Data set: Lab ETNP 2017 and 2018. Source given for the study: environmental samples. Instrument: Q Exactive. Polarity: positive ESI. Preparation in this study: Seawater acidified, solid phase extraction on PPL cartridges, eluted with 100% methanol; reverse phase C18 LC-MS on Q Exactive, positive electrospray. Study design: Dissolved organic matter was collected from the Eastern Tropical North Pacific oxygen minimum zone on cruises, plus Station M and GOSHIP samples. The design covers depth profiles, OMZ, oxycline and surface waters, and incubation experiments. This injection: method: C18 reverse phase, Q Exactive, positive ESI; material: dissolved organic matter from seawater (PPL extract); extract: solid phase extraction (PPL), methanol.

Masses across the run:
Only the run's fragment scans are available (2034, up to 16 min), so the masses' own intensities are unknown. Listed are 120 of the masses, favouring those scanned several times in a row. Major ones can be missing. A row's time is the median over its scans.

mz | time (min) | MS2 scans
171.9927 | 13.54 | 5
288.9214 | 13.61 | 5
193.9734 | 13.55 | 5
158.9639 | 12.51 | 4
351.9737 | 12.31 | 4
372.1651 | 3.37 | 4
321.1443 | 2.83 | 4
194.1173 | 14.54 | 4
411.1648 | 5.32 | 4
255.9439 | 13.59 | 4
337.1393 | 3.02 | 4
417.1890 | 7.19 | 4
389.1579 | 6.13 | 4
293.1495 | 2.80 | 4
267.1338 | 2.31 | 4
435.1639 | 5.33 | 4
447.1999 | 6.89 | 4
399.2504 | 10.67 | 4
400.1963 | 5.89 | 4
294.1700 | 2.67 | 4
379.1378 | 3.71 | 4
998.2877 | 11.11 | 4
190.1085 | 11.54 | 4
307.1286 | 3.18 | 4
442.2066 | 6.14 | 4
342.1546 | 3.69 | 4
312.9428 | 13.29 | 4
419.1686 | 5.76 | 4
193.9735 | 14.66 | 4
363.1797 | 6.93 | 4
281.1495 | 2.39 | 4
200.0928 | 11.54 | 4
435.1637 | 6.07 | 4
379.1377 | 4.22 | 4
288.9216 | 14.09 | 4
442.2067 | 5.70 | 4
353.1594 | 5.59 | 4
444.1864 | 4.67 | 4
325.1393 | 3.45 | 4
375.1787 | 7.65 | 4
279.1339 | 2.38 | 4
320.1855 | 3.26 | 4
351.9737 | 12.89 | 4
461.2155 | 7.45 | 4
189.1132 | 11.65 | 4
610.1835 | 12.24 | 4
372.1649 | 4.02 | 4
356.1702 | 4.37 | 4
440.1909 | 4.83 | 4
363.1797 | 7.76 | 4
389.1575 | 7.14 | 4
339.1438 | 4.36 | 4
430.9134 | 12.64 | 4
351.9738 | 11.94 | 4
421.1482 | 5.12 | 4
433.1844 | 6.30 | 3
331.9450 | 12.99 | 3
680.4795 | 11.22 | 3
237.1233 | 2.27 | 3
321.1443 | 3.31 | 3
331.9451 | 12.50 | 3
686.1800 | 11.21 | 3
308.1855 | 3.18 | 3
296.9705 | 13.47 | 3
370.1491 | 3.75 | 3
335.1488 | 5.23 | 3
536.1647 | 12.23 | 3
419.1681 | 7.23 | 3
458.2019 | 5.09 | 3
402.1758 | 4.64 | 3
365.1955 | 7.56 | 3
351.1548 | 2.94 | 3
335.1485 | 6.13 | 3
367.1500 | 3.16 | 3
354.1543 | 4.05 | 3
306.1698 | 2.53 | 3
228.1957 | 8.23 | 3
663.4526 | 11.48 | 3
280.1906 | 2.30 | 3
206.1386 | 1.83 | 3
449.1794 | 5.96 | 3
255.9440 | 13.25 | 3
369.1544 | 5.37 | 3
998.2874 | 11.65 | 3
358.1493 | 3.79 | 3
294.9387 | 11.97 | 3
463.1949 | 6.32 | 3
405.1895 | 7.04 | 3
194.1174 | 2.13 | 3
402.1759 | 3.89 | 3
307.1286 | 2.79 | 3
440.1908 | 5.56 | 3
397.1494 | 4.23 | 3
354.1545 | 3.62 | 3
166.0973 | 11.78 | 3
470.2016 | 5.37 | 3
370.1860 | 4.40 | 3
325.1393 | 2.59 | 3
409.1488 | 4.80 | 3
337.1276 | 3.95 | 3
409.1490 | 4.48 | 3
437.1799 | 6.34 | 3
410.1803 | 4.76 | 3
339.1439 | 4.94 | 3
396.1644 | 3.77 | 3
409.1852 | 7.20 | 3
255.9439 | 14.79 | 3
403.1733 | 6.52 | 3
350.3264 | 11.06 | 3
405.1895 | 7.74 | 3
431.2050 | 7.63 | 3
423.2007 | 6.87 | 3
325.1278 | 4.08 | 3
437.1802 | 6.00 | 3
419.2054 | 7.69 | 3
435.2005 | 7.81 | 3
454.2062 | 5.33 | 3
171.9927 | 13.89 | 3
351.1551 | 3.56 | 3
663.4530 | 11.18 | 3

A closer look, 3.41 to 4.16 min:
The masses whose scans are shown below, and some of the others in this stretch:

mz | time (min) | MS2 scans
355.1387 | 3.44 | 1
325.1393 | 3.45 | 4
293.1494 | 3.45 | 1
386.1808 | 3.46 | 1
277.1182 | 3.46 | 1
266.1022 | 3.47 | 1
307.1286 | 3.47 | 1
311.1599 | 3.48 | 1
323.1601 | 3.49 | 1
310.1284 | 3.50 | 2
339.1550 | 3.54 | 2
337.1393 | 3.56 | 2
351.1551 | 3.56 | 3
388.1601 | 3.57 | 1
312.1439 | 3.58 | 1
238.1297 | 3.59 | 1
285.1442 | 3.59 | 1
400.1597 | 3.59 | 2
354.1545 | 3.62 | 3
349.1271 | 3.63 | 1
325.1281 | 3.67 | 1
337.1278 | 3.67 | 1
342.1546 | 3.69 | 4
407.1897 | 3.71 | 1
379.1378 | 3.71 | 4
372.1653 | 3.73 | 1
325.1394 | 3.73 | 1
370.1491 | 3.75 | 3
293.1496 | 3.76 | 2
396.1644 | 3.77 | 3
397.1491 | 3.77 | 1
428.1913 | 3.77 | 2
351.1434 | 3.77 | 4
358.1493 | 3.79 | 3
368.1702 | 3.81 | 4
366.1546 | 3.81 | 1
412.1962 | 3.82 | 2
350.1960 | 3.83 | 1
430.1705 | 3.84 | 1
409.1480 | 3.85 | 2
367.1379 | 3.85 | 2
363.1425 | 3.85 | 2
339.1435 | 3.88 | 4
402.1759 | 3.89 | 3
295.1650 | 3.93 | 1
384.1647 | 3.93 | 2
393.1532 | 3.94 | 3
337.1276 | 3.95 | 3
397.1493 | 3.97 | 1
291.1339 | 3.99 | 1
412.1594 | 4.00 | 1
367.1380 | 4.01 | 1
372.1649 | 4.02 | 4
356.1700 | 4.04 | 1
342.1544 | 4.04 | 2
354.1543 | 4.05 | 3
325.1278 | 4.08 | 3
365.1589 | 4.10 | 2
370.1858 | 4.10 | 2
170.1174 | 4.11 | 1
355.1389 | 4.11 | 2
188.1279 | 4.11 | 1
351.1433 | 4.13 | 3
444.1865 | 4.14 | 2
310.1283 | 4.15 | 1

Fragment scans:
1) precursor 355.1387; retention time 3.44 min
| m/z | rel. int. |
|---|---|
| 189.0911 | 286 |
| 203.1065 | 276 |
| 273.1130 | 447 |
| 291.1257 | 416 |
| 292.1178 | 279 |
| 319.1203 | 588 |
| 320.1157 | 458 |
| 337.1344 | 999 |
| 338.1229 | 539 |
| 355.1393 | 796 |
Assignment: Likely formula C17H22O8 ([M+H]+, ion C17H23O8+).
Assigned peaks:
355.1393 C17H23O8+ precursor
273.1130 C16H17O4+
203.1065 C13H15O2+
189.0911 C12H13O2+

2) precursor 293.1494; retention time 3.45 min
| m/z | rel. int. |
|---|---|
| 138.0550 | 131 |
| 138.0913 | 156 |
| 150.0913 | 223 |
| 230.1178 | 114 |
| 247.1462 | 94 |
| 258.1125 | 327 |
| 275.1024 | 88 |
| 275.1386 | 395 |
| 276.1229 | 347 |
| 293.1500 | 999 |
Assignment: Ion formula C15H21N2O4+; adduct and structure open.
Assigned peaks:
293.1500 C15H21N2O4+ precursor
276.1229 C15H18NO4+
275.1386 C15H19N2O3+
258.1125 C15H16NO3+
230.1178 C14H16NO2+
150.0913 C9H12NO+
138.0913 C8H12NO+
138.0550 C7H8NO2+

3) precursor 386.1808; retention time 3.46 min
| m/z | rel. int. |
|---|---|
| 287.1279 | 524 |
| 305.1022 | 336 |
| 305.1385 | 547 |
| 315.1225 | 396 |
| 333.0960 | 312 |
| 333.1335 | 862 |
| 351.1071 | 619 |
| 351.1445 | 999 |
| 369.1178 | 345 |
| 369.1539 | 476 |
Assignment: Likely formula C18H24O8 ([M+NH4]+, ion C18H28NO8+).
Assigned peaks:
369.1539 C18H25O8+
351.1445 C18H23O7+
333.1335 C18H21O6+
315.1225 C18H19O5+
305.1385 C17H21O5+
305.1022 C16H17O6+
287.1279 C17H19O4+

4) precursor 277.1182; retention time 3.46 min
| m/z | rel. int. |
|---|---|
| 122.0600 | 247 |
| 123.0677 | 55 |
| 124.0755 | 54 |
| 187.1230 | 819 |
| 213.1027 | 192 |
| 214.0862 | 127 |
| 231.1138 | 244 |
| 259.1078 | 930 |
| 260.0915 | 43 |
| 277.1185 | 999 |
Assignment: Ion formula C14H17N2O4+; adduct and structure open.
Assigned peaks:
277.1185 C14H17N2O4+ precursor
260.0915 C14H14NO4+
259.1078 C14H15N2O3+
214.0862 C13H12NO2+
213.1027 C13H13N2O+
187.1230 C12H15N2+
124.0755 C7H10NO+
122.0600 C7H8NO+

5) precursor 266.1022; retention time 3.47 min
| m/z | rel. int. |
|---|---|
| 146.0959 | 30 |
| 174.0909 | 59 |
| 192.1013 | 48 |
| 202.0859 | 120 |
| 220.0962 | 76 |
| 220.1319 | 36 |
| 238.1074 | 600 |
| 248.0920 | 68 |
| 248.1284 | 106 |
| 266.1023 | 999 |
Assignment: Ion formula C13H16NO5+; adduct and structure open.
Assigned peaks:
266.1023 C13H16NO5+ precursor
248.0920 C13H14NO4+
238.1074 C12H16NO4+
220.0962 C12H14NO3+
202.0859 C12H12NO2+
192.1013 C11H14NO2+
174.0909 C11H12NO+
146.0959 C10H12N+

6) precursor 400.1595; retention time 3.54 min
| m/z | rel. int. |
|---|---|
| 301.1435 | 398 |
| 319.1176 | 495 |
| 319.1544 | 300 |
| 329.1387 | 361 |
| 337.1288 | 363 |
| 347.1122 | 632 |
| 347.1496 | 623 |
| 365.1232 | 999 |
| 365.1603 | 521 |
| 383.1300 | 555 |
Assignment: Likely formula C18H22O9 ([M+NH4]+, ion C18H26NO9+).
Assigned peaks:
365.1232 C18H21O8+
347.1122 C18H19O7+
337.1288 C17H21O7+
319.1176 C17H19O6+

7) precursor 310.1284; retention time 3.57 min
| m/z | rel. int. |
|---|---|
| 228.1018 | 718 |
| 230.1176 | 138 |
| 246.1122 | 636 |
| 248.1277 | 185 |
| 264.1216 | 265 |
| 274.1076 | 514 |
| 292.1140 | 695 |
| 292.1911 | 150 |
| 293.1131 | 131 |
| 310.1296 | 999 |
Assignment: Likely formula C15H19NO6 ([M+H]+, ion C15H20NO6+).
Assigned peaks:
310.1296 C15H20NO6+ precursor
274.1076 C15H16NO4+
248.1277 C14H18NO3+
246.1122 C14H16NO3+
230.1176 C14H16NO2+
228.1018 C14H14NO2+

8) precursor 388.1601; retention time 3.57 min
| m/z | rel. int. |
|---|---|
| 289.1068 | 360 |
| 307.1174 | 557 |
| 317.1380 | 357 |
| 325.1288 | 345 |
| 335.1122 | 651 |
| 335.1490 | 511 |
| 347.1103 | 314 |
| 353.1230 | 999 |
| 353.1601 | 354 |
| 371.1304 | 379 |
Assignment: Likely formula C17H22O9 ([M+NH4]+, ion C17H26NO9+).
Assigned peaks:
353.1230 C17H21O8+
335.1122 C17H19O7+
325.1288 C16H21O7+
307.1174 C16H19O6+
289.1068 C16H17O5+

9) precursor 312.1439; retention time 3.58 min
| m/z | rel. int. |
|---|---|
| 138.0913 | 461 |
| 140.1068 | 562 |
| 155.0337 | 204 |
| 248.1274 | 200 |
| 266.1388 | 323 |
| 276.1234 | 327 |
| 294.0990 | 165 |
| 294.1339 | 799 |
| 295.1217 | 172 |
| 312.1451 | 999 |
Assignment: Likely formula C15H21NO6 ([M+H]+, ion C15H22NO6+).
Assigned peaks:
312.1451 C15H22NO6+ precursor
294.1339 C15H20NO5+
276.1234 C15H18NO4+
266.1388 C14H20NO4+
248.1274 C14H18NO3+
155.0337 C7H7O4+
140.1068 C8H14NO+
138.0913 C8H12NO+

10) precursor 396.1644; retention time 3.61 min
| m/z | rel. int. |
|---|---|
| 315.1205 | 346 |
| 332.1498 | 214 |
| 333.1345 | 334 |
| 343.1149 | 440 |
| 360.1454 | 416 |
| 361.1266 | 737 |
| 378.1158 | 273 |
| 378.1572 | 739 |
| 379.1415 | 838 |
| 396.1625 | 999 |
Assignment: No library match. No formula scored well. Neutral losses: H2O + NH3 to 361.1266.

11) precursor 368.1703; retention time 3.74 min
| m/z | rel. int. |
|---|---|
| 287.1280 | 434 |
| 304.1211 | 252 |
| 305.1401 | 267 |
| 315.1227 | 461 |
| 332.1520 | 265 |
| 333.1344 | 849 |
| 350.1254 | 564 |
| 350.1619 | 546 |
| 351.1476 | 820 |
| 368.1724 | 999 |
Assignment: Ion formula C18H26NO7+; adduct and structure open. Another ion of the same compound would help confirm this.

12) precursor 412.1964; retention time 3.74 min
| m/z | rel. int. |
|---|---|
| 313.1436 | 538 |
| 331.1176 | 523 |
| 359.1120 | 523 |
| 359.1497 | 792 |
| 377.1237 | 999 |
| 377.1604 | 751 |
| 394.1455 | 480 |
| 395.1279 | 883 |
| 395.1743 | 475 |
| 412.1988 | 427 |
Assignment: Likely formula C20H26O8 ([M+NH4]+, ion C20H30NO8+).
Assigned peaks:
412.1988 C20H30NO8+ precursor
377.1604 C20H25O7+
359.1497 C20H23O6+
331.1176 C18H19O6+
313.1436 C19H21O4+

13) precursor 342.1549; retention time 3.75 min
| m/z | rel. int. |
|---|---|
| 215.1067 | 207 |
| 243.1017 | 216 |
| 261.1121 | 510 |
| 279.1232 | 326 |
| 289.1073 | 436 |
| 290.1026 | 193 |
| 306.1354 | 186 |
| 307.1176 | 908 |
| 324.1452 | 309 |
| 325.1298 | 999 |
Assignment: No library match. No formula scored well. Neutral losses: H2O to 324.1452, H2O + NH3 to 307.1176.

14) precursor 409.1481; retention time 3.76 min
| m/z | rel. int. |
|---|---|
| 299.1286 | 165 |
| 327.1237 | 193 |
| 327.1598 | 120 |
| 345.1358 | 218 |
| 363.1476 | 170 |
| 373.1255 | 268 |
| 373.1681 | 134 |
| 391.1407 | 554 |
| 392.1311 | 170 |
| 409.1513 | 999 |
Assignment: Ion formula C20H25O9+; adduct and structure open. This scan alone may not settle the call.

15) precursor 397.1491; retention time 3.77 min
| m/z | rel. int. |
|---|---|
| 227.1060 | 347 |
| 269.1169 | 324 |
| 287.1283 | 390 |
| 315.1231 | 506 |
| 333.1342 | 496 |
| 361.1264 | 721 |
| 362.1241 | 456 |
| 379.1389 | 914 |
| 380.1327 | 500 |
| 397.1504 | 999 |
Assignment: Ion formula C19H25O9+; adduct and structure open.
Assigned peaks:
397.1504 C19H25O9+ precursor
379.1389 C19H23O8+
333.1342 C18H21O6+
315.1231 C18H19O5+
287.1283 C17H19O4+
269.1169 C17H17O3+
227.1060 C15H15O2+

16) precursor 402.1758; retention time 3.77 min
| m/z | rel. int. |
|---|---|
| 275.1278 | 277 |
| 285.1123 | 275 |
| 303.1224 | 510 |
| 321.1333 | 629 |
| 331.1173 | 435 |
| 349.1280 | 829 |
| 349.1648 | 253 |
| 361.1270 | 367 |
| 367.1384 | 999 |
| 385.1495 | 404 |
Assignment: Likely formula C18H24O9 ([M+NH4]+, ion C18H28NO9+).
Assigned peaks:
385.1495 C18H25O9+
367.1384 C18H23O8+
349.1280 C18H21O7+
331.1173 C18H19O6+
321.1333 C17H21O6+
303.1224 C17H19O5+
285.1123 C17H17O4+
275.1278 C16H19O4+

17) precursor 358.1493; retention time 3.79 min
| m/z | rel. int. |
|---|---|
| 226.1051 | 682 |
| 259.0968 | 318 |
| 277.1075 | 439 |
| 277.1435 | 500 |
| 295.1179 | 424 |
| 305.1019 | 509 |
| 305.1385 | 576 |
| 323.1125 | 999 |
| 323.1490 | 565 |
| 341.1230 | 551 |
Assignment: Likely formula C16H20O8 ([M+NH4]+, ion C16H24NO8+). This scan alone may not settle the call.
Assigned peaks:
341.1230 C16H21O8+
323.1125 C16H19O7+
305.1019 C16H17O6+
295.1179 C15H19O6+
277.1075 C15H17O5+
259.0968 C15H15O4+

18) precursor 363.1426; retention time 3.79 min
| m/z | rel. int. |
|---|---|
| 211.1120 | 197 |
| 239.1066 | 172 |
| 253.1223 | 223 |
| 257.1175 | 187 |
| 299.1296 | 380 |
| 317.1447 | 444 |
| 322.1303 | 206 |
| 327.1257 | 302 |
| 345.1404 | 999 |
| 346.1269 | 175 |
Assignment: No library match. No formula scored well.

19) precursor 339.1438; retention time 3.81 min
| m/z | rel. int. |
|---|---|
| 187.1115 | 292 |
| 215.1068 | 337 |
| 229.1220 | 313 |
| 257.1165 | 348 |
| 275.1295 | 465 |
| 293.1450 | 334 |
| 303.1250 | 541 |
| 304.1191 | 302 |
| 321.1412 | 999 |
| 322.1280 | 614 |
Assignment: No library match. No formula scored well.

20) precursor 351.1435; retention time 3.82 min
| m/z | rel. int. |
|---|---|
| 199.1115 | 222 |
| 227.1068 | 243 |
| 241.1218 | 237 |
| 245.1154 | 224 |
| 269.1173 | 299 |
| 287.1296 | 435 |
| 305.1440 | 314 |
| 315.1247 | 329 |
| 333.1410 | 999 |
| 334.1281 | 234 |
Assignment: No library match. No formula scored well.

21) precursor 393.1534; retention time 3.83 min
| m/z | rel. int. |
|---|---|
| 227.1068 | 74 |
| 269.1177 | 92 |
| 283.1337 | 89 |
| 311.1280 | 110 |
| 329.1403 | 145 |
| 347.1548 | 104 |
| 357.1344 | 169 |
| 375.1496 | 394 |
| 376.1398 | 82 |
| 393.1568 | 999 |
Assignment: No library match. No formula scored well.

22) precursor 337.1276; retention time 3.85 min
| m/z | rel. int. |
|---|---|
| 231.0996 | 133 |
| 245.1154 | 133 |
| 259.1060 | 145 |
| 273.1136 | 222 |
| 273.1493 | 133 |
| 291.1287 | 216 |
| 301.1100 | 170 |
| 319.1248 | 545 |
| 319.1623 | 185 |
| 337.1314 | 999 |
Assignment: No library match. No formula scored well.

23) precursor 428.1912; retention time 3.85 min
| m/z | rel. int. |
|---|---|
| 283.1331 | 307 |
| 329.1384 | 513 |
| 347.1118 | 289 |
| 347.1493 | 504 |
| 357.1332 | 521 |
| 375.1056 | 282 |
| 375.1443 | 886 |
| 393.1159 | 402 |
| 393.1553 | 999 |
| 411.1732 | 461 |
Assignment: Likely formula C20H26O9 ([M+NH4]+, ion C20H30NO9+).
Assigned peaks:
393.1553 C20H25O8+
375.1443 C20H23O7+
357.1332 C20H21O6+
347.1493 C19H23O6+
347.1118 C18H19O7+
329.1384 C19H21O5+
283.1331 C18H19O3+

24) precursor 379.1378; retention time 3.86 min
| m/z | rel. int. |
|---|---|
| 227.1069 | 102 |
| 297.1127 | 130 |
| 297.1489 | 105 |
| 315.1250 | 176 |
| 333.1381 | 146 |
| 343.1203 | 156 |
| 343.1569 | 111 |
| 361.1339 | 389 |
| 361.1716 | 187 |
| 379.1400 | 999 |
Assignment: Best ion formula, uncertain: C19H23O8+. This scan alone may not settle the call.

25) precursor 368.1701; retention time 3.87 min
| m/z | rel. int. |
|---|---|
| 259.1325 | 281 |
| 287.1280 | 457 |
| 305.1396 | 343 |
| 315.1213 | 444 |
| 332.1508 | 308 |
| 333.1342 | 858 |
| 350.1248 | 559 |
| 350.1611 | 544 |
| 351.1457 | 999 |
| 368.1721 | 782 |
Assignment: Likely formula C18H22O7 ([M+NH4]+, ion C18H26NO7+).

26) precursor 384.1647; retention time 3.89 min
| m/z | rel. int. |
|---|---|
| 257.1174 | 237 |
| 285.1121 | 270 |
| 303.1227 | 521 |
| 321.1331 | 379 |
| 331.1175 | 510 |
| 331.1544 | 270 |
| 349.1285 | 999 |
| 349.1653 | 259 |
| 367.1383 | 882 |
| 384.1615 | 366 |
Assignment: Ion formula C18H26NO8+; adduct and structure open.
Assigned peaks:
384.1615 C18H26NO8+ precursor
367.1383 C18H23O8+
349.1285 C18H21O7+
331.1175 C18H19O6+
321.1331 C17H21O6+
303.1227 C17H19O5+
285.1121 C17H17O4+
257.1174 C16H17O3+

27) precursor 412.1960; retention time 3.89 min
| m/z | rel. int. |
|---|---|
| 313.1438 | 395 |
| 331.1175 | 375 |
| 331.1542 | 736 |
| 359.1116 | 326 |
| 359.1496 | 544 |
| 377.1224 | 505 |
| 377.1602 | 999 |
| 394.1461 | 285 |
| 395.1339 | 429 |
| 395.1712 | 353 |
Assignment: Likely formula C20H26O8 ([M+NH4]+, ion C20H30NO8+).
Assigned peaks:
395.1712 C20H27O8+
377.1602 C20H25O7+
359.1496 C20H23O6+
331.1542 C19H23O5+
331.1175 C18H19O6+
313.1438 C19H21O4+

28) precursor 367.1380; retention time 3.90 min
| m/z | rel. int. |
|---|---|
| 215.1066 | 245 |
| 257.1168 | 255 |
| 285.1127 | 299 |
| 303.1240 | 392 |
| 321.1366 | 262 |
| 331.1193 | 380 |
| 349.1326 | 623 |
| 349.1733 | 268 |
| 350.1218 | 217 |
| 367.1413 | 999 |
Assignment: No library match. No formula scored well.

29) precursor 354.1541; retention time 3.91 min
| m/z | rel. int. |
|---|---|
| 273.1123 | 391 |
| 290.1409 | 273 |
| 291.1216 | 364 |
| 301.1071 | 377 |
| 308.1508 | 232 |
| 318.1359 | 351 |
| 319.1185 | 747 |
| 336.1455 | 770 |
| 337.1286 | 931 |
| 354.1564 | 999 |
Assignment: Ion formula C17H24NO7+; adduct and structure open.
Assigned peaks:
354.1564 C17H24NO7+ precursor
337.1286 C17H21O7+
319.1185 C17H19O6+
301.1071 C17H17O5+
291.1216 C16H19O5+
273.1123 C16H17O4+

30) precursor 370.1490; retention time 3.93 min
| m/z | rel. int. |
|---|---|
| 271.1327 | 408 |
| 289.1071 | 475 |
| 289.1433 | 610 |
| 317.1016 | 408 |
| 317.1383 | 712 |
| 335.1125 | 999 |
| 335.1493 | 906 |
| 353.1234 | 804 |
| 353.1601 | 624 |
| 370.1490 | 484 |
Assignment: Ion formula C17H24NO8+; adduct and structure open.
Assigned peaks:
370.1490 C17H24NO8+ precursor
353.1234 C17H21O8+
335.1125 C17H19O7+
317.1016 C17H17O6+
289.1071 C16H17O5+

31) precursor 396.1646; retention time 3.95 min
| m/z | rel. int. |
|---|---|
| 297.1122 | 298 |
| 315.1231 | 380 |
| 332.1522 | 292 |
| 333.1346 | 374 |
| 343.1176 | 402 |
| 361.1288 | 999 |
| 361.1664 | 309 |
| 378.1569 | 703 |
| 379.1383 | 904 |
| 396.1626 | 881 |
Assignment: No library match. No formula scored well. Neutral losses: NH3 to 379.1383, H2O + NH3 to 361.1288.

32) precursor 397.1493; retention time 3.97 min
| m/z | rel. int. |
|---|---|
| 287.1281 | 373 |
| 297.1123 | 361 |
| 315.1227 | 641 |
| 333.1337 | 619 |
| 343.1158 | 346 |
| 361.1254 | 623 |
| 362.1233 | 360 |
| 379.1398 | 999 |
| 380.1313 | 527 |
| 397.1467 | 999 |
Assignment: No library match. No formula scored well. Neutral losses: H2O to 379.1398, CH2O2 + H2O to 333.1337.

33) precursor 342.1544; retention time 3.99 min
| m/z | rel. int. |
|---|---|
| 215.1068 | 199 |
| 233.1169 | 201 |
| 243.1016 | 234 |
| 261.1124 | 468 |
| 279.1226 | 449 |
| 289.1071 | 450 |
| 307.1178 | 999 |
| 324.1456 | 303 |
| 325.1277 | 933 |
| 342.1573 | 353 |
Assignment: Ion formula C16H24NO7+; adduct and structure open.
Assigned peaks:
342.1573 C16H24NO7+ precursor
325.1277 C16H21O7+
307.1178 C16H19O6+
289.1071 C16H17O5+
279.1226 C15H19O5+
261.1124 C15H17O4+
243.1016 C15H15O3+
233.1169 C14H17O3+
215.1068 C14H15O2+

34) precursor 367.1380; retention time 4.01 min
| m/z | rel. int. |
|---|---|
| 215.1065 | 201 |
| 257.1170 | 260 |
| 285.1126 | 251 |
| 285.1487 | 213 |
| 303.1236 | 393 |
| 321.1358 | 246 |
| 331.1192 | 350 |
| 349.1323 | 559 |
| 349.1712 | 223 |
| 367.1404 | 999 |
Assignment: Likely formula C18H22O8 ([M+H]+, ion C18H23O8+).
Assigned peaks:
367.1404 C18H23O8+ precursor
303.1236 C17H19O5+
285.1126 C17H17O4+
257.1170 C16H17O3+
215.1065 C14H15O2+

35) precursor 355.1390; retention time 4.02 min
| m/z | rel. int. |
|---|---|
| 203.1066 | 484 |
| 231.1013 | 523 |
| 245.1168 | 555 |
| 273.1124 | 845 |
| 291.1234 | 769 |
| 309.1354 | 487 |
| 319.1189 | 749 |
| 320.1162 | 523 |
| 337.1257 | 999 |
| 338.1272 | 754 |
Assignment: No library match. No formula scored well. Neutral losses: 2 H2O to 319.1189, CH2O2 + H2O to 291.1234.

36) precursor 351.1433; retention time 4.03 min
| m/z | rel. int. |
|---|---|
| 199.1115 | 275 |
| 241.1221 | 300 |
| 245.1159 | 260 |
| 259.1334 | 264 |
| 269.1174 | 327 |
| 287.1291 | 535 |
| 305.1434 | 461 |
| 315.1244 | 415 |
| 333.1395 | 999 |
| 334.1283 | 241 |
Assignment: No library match. No formula scored well.

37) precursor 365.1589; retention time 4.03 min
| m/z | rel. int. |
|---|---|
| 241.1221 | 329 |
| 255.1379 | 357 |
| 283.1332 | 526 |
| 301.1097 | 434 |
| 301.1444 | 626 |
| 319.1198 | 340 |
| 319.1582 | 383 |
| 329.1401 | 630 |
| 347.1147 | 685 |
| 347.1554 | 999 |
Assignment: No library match. No formula scored well.

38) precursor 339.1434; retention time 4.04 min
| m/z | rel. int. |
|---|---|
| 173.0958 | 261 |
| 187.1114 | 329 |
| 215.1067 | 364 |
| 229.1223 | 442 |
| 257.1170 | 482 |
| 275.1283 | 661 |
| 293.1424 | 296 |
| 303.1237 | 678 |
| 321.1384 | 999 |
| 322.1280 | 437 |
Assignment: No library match. No formula scored well. Neutral losses: CH2O2 + H2O to 275.1283.

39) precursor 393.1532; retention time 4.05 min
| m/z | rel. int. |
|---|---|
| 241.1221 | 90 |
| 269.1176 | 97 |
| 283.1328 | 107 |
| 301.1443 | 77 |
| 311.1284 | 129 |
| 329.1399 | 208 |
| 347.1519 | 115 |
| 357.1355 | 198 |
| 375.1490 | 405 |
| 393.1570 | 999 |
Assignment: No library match. No formula scored well.

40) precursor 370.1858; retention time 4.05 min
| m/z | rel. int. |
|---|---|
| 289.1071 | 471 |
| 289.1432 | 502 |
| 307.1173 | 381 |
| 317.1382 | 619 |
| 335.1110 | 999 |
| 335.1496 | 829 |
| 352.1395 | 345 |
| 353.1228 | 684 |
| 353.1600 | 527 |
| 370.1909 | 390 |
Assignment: Likely formula C18H24O7 ([M+NH4]+, ion C18H28NO7+).
Assigned peaks:
353.1600 C18H25O7+
335.1496 C18H23O6+
317.1382 C18H21O5+
307.1173 C16H19O6+
289.1432 C17H21O4+
289.1071 C16H17O5+

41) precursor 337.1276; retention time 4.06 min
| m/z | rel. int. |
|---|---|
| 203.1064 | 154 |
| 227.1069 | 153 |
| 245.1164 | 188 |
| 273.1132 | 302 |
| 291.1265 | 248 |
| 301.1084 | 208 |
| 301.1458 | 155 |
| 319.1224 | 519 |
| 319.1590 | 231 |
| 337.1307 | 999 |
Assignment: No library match. No formula scored well.

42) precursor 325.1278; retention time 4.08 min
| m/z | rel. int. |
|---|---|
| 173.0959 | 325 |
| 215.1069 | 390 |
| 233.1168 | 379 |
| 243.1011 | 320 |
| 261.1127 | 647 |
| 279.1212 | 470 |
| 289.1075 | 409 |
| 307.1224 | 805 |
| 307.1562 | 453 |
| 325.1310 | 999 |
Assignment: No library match. No formula scored well. Neutral losses: 2 H2O to 289.1075, CH2O2 + H2O to 261.1127.

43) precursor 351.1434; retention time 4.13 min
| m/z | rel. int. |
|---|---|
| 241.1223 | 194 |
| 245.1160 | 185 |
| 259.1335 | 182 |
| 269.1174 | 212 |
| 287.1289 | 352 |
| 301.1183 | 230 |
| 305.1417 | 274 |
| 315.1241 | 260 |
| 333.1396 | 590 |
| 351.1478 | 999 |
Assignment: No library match. No formula scored well.

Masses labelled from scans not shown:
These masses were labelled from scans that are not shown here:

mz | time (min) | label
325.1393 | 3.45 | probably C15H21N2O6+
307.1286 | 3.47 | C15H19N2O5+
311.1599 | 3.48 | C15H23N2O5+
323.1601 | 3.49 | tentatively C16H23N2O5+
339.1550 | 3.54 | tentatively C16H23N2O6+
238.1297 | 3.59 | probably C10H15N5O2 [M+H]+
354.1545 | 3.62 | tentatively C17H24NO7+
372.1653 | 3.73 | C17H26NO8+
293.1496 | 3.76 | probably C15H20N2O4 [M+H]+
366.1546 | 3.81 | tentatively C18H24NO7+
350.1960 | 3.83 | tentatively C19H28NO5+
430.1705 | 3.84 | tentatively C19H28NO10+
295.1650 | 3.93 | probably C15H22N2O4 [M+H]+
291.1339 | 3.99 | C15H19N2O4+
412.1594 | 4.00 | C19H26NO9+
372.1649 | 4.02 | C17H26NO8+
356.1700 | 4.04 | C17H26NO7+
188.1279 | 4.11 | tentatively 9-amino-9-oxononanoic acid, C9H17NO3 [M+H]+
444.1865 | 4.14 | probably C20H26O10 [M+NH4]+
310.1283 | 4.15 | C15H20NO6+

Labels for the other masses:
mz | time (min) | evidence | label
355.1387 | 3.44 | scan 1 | probably C17H22O8 [M+H]+
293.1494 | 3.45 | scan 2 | C15H21N2O4+
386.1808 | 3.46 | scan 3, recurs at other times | probably C18H24O8 [M+NH4]+ (perhaps background, or a peak's tail)
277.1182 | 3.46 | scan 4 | C14H17N2O4+
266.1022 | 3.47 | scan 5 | C13H16NO5+
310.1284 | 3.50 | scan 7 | probably C15H19NO6 [M+H]+
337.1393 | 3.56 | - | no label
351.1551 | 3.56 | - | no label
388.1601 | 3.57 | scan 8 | probably C17H22O9 [M+NH4]+
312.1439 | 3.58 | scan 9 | probably C15H21NO6 [M+H]+
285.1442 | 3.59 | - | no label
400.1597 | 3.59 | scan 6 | probably C18H22O9 [M+NH4]+
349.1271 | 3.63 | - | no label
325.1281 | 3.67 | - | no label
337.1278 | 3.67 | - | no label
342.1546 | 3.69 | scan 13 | no label
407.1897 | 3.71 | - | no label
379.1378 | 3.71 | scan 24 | tentatively C19H23O8+
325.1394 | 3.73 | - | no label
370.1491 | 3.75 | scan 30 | C17H24NO8+
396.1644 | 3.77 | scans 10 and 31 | no label
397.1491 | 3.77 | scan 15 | C19H25O9+
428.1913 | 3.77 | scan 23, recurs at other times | probably C20H26O9 [M+NH4]+ (perhaps background, or a peak's tail)
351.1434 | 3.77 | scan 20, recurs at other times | no label (perhaps background, or a peak's tail)
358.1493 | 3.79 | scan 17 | probably C16H20O8 [M+NH4]+
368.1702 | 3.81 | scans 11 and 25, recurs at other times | probably C18H22O7 [M+NH4]+ (perhaps background, or a peak's tail)
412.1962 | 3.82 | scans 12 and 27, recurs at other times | probably C20H26O8 [M+NH4]+ (perhaps background, or a peak's tail)
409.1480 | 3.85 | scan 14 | probably C20H25O9+
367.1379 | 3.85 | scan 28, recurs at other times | no label (perhaps background, or a peak's tail)
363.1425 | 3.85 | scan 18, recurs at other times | no label (perhaps background, or a peak's tail)
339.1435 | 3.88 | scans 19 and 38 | no label
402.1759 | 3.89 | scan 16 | probably C18H24O9 [M+NH4]+
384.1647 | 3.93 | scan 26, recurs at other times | C18H26NO8+ (perhaps background, or a peak's tail)
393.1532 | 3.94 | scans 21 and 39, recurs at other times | no label (perhaps background, or a peak's tail)
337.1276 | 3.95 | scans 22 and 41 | no label
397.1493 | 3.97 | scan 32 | no label
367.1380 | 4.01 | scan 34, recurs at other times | probably C18H22O8 [M+H]+ (perhaps background, or a peak's tail)
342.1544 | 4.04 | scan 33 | C16H24NO7+
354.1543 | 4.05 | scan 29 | C17H24NO7+
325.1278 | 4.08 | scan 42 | no label
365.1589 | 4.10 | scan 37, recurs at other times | no label (perhaps background, or a peak's tail)
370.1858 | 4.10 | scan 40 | probably C18H24O7 [M+NH4]+
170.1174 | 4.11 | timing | probably [M+H-H2O]+ of the molecule that gives 188.1279 (tentatively 9-amino-9-oxononanoic acid)
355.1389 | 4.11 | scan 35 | no label
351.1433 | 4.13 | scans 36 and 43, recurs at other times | no label (perhaps background, or a peak's tail)

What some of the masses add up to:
- At 4.11 min, 2 masses probably come from one molecule, tentatively 9-amino-9-oxononanoic acid (C9H17NO3): 188.1279 [M+H]+ and 170.1174 [M+H-H2O]+.